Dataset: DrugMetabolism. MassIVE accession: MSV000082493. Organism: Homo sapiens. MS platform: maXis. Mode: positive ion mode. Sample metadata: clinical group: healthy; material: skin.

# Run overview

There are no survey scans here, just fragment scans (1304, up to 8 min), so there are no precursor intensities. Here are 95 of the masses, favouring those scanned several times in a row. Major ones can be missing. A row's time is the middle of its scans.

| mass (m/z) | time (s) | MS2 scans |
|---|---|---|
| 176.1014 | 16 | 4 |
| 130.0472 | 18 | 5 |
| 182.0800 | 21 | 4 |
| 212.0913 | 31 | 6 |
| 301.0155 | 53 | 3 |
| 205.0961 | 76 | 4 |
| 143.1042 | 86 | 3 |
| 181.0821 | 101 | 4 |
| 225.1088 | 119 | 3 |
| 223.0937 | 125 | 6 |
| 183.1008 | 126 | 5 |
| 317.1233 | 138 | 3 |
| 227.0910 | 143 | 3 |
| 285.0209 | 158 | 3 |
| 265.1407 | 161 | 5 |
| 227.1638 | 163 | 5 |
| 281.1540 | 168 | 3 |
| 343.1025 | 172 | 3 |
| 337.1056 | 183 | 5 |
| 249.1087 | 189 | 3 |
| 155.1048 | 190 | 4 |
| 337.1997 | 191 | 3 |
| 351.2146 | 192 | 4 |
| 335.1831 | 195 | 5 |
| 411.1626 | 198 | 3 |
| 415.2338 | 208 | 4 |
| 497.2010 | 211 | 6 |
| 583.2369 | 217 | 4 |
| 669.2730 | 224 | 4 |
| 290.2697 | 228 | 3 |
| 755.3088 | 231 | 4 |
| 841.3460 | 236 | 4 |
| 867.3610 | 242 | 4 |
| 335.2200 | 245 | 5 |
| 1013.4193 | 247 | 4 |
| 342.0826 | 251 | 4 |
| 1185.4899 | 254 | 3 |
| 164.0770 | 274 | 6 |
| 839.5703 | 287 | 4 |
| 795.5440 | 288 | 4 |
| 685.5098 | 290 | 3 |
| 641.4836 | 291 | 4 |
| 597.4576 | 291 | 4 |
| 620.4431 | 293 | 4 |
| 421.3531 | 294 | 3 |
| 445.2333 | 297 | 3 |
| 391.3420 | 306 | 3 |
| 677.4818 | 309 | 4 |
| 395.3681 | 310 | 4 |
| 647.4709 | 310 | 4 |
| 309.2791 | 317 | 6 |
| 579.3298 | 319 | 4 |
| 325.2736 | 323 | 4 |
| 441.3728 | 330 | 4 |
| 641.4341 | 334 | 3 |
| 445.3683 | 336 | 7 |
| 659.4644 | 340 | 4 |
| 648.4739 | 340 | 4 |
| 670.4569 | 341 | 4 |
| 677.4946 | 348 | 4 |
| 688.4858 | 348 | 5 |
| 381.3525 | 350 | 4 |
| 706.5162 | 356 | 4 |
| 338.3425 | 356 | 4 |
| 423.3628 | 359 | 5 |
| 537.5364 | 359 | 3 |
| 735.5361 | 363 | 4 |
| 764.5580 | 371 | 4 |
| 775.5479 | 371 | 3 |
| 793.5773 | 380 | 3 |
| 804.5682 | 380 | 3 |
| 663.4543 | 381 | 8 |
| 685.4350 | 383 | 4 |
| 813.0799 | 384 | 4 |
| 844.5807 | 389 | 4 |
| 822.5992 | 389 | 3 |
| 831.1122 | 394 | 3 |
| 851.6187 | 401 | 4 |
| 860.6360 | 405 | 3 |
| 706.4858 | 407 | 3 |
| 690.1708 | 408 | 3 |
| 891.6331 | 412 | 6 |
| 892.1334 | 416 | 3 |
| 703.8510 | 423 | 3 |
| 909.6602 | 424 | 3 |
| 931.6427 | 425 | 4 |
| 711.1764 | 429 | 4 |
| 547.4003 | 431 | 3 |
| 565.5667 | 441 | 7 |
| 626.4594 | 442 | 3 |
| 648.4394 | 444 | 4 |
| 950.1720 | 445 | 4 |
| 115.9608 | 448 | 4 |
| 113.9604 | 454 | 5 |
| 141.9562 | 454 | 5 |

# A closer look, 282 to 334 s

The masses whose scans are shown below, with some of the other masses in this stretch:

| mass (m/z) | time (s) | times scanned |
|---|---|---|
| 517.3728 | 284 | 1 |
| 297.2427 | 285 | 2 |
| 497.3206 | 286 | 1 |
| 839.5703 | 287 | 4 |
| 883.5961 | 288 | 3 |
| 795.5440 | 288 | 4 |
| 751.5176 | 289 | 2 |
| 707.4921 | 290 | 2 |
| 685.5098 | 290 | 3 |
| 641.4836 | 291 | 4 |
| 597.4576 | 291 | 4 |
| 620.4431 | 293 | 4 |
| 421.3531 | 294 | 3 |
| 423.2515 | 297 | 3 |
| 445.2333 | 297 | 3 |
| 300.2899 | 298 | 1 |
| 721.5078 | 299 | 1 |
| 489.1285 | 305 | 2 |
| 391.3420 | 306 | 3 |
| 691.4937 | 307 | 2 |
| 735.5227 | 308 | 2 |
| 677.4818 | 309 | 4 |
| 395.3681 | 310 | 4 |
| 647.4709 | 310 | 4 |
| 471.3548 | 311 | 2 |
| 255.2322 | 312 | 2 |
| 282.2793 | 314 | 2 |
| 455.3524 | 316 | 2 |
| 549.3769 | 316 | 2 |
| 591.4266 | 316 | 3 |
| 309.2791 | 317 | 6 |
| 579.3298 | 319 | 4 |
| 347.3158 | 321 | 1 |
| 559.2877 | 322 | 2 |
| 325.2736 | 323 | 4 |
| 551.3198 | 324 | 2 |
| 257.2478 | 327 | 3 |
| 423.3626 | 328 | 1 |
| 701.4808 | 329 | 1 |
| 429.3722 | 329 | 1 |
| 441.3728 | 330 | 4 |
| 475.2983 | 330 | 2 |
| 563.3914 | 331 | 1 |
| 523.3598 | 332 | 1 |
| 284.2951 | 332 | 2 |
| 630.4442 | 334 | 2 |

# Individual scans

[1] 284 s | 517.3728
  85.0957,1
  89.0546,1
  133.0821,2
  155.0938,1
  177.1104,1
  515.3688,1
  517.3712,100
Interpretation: Best ion formula, uncertain: C26H54NaO8+. A better scan would help confirm this.

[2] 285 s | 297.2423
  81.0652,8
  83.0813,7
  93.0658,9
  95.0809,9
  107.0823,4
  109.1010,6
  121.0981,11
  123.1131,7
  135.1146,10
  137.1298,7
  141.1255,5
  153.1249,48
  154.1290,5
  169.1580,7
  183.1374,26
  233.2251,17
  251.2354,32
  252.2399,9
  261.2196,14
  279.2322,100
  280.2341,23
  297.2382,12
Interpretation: Fragment formulas: 279.2322 C18H31O2+, 251.2354 C17H31O+, 233.2251 C17H29+, 183.1374 C11H19O2+. C18H33O3+; most likely C18H32O3 as [M+H]+. No structure assigned.

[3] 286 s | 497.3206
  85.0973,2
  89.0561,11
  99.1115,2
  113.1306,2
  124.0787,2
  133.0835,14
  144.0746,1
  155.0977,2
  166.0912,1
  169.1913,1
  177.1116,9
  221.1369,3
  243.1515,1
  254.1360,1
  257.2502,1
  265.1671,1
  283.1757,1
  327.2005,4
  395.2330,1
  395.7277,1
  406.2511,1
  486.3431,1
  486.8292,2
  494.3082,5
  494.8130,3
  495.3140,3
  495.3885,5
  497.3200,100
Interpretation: Fragments with one fitting formula: 144.0746 C5H10N3O2+, 113.1306 C8H17+.

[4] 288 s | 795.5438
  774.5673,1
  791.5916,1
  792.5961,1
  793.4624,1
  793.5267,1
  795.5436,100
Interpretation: Best ion formula, uncertain: C39H80NaO14+. This ion alone may not settle the call.

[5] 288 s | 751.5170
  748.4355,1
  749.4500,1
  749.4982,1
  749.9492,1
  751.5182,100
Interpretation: The ion is C37H76NaO13+. This ion alone may not settle the call.

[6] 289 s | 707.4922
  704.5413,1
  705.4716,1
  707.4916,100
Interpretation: The ion is C35H72NaO12+. This ion alone may not settle the call.

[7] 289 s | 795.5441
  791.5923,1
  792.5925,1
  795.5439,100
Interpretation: Best ion formula, uncertain: C39H80NaO14+. This ion alone may not settle the call.

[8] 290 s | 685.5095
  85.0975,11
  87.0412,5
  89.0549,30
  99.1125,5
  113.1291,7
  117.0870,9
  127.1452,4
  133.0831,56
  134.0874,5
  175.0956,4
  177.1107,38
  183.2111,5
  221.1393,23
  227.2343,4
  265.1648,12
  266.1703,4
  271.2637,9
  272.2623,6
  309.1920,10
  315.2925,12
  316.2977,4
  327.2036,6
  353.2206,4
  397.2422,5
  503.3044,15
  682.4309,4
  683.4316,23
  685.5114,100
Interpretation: Best ion formula, uncertain: C35H73O12+. A better scan would help confirm this.

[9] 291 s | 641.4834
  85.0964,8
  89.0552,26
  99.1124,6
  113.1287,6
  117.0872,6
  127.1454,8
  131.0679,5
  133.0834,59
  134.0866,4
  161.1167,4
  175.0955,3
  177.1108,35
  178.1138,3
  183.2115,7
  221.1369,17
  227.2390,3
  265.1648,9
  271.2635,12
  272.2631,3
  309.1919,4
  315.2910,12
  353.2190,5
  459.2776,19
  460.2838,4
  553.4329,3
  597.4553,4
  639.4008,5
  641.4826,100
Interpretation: The ion is C33H69O11+.

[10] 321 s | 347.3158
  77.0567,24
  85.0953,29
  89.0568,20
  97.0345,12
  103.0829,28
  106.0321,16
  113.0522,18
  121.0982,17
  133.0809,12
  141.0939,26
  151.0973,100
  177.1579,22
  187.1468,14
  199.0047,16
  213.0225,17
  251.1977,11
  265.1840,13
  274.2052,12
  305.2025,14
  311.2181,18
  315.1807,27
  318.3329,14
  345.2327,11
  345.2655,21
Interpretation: Best ion formula, uncertain: C20H43O4+. A better scan would help confirm this.

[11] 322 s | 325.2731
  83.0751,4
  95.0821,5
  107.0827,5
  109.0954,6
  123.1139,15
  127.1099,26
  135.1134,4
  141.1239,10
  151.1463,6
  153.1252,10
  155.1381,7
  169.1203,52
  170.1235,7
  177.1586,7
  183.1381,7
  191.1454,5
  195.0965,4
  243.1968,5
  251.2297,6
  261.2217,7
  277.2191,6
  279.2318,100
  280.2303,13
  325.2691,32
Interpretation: Tentatively the lipid FA 18:2;O ethyl ester (C20H36O3, [M+H]+).

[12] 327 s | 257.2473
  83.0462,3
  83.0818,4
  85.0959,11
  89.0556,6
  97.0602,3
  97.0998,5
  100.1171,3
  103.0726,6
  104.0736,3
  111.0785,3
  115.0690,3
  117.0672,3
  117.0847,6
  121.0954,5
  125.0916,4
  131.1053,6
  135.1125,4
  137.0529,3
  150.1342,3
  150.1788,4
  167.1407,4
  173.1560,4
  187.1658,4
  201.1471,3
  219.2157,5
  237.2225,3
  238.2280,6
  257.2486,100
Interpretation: Assigned product ions: 131.1053 C7H15O2+, 111.0785 C7H11O+, 97.0998 C7H13+. Best ion formula, uncertain: C16H33O2+.

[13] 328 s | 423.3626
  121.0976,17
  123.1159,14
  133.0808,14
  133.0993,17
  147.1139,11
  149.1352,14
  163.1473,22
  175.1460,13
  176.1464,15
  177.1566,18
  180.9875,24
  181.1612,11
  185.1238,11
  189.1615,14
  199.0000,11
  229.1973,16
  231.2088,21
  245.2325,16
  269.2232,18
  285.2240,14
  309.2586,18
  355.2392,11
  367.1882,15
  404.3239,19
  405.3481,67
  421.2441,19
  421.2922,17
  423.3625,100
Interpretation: Best ion formula, uncertain: C30H47O+.

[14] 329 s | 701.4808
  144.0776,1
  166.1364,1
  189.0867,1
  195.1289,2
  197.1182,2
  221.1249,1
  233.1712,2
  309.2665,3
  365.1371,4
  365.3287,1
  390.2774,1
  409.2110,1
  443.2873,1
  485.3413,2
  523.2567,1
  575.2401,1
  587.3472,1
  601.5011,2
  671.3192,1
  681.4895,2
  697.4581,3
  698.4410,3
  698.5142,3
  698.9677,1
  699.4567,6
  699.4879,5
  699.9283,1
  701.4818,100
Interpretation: Best ion formula, uncertain: C36H70NaO11+. A better scan would help confirm this.

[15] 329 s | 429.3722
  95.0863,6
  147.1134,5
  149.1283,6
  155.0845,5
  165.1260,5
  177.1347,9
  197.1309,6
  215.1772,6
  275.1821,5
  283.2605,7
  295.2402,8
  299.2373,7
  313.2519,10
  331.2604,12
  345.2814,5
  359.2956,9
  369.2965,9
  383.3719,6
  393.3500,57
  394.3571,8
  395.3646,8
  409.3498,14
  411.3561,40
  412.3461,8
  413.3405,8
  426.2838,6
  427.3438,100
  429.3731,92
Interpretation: Best ion formula, uncertain: C29H49O2+.

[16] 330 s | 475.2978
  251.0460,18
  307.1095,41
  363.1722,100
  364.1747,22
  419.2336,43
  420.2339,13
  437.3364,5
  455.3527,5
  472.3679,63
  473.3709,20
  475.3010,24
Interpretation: Tentatively bis(2,4-ditert-butylphenyl) hydrogen phosphate, CC(C)(C)c1ccc(OP(=O)(O)Oc2ccc(C(C)(C)C)cc2C(C)(C)C)c(C(C)(C)C)c1 (C28H43O4P, [M+H]+).
Structure candidates for C28H43O4P [M+H]+, most likely first: bis(2,4-ditert-butylphenyl) hydrogen phosphate, CC(C)(C)c1ccc(OP(=O)(O)Oc2ccc(C(C)(C)C)cc2C(C)(C)C)c(C(C)(C)C)c1, p=58%; bis(3,5-ditert-butylphenyl) hydrogen phosphate, CC(C)(C)c1cc(OP(=O)(O)Oc2cc(C(C)(C)C)cc(C(C)(C)C)c2)cc(C(C)(C)C)c1, p=4%; other, p=38%

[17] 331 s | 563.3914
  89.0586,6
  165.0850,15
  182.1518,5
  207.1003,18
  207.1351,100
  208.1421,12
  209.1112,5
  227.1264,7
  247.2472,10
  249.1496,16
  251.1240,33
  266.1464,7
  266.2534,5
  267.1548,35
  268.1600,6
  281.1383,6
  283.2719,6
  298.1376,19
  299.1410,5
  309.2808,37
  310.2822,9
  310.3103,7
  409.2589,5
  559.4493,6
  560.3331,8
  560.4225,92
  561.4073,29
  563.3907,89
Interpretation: Best ion formula, uncertain: C31H56NaO7+. This ion alone may not settle the call.

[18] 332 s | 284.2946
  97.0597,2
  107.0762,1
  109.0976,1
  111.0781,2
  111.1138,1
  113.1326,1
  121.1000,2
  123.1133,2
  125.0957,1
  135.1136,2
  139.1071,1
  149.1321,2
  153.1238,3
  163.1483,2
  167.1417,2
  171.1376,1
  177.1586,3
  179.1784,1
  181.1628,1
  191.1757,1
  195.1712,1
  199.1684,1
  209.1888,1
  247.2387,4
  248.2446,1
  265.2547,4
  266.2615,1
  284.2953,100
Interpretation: Fragments: 149.1321 C11H17+, 121.1000 C9H13+, 113.1326 C8H17+. Best ion formula, uncertain: C18H38NO+.

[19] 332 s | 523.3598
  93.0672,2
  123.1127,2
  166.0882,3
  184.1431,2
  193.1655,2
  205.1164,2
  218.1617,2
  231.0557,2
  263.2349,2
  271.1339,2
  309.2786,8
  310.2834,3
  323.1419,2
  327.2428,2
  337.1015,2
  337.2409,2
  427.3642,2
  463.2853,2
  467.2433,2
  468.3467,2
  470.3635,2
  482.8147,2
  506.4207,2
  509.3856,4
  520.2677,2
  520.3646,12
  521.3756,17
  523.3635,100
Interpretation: Best ion formula, uncertain: C28H52NaO7+. A better scan would help confirm this.

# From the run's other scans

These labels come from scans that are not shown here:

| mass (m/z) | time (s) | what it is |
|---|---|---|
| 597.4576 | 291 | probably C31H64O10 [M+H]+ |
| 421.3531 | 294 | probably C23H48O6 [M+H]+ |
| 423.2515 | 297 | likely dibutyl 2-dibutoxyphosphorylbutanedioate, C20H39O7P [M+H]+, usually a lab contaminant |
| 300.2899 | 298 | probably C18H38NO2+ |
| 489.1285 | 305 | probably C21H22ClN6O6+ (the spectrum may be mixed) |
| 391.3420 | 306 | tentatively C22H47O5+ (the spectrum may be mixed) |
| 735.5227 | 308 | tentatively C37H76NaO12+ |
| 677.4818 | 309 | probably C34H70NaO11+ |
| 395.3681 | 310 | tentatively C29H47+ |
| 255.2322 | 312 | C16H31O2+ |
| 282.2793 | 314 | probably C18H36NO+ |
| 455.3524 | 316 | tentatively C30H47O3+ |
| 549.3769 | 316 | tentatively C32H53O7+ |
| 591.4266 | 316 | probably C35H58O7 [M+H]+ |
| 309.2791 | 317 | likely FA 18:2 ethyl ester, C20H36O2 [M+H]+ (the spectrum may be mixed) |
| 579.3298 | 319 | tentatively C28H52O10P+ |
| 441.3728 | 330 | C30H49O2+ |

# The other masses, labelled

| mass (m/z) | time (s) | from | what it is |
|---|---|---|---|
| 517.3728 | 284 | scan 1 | tentatively C26H54NaO8+ |
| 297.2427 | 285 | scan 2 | probably C18H32O3 [M+H]+ |
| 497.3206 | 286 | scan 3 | no label |
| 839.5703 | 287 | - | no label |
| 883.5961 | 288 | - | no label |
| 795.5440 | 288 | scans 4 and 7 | tentatively C39H80NaO14+ |
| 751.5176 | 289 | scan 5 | probably C37H76NaO13+ |
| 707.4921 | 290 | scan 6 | probably C35H72NaO12+ |
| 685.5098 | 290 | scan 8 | tentatively C35H73O12+ |
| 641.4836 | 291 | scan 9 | probably C33H69O11+ |
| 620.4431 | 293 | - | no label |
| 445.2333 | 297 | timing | probably [M+Na]+ of the molecule that gives 423.2515 (likely dibutyl 2-dibutoxyphosphorylbutanedioate), usually a lab contaminant |
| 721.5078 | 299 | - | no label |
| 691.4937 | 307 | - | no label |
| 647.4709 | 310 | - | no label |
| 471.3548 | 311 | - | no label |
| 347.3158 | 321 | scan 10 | tentatively C20H43O4+ |
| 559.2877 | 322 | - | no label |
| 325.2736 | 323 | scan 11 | tentatively FA 18:2;O ethyl ester, C20H36O3 [M+H]+ |
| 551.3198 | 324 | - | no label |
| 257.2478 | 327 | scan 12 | tentatively C16H33O2+ |
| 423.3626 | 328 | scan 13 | tentatively C30H47O+ |
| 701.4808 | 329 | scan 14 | tentatively C36H70NaO11+ |
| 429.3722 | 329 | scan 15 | tentatively C29H49O2+ |
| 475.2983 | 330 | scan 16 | tentatively bis(2,4-ditert-butylphenyl) hydrogen phosphate, C28H43O4P [M+H]+, usually a lab contaminant |
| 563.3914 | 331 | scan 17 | tentatively C31H56NaO7+ |
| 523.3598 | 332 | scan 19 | tentatively C28H52NaO7+ |
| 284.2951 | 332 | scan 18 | tentatively C18H38NO+ |
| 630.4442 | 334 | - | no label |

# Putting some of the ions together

- At 297 s, 2 masses probably come from one molecule, likely dibutyl 2-dibutoxyphosphorylbutanedioate (C20H39O7P), usually a lab contaminant: 423.2515 [M+H]+ and 445.2333 [M+Na]+.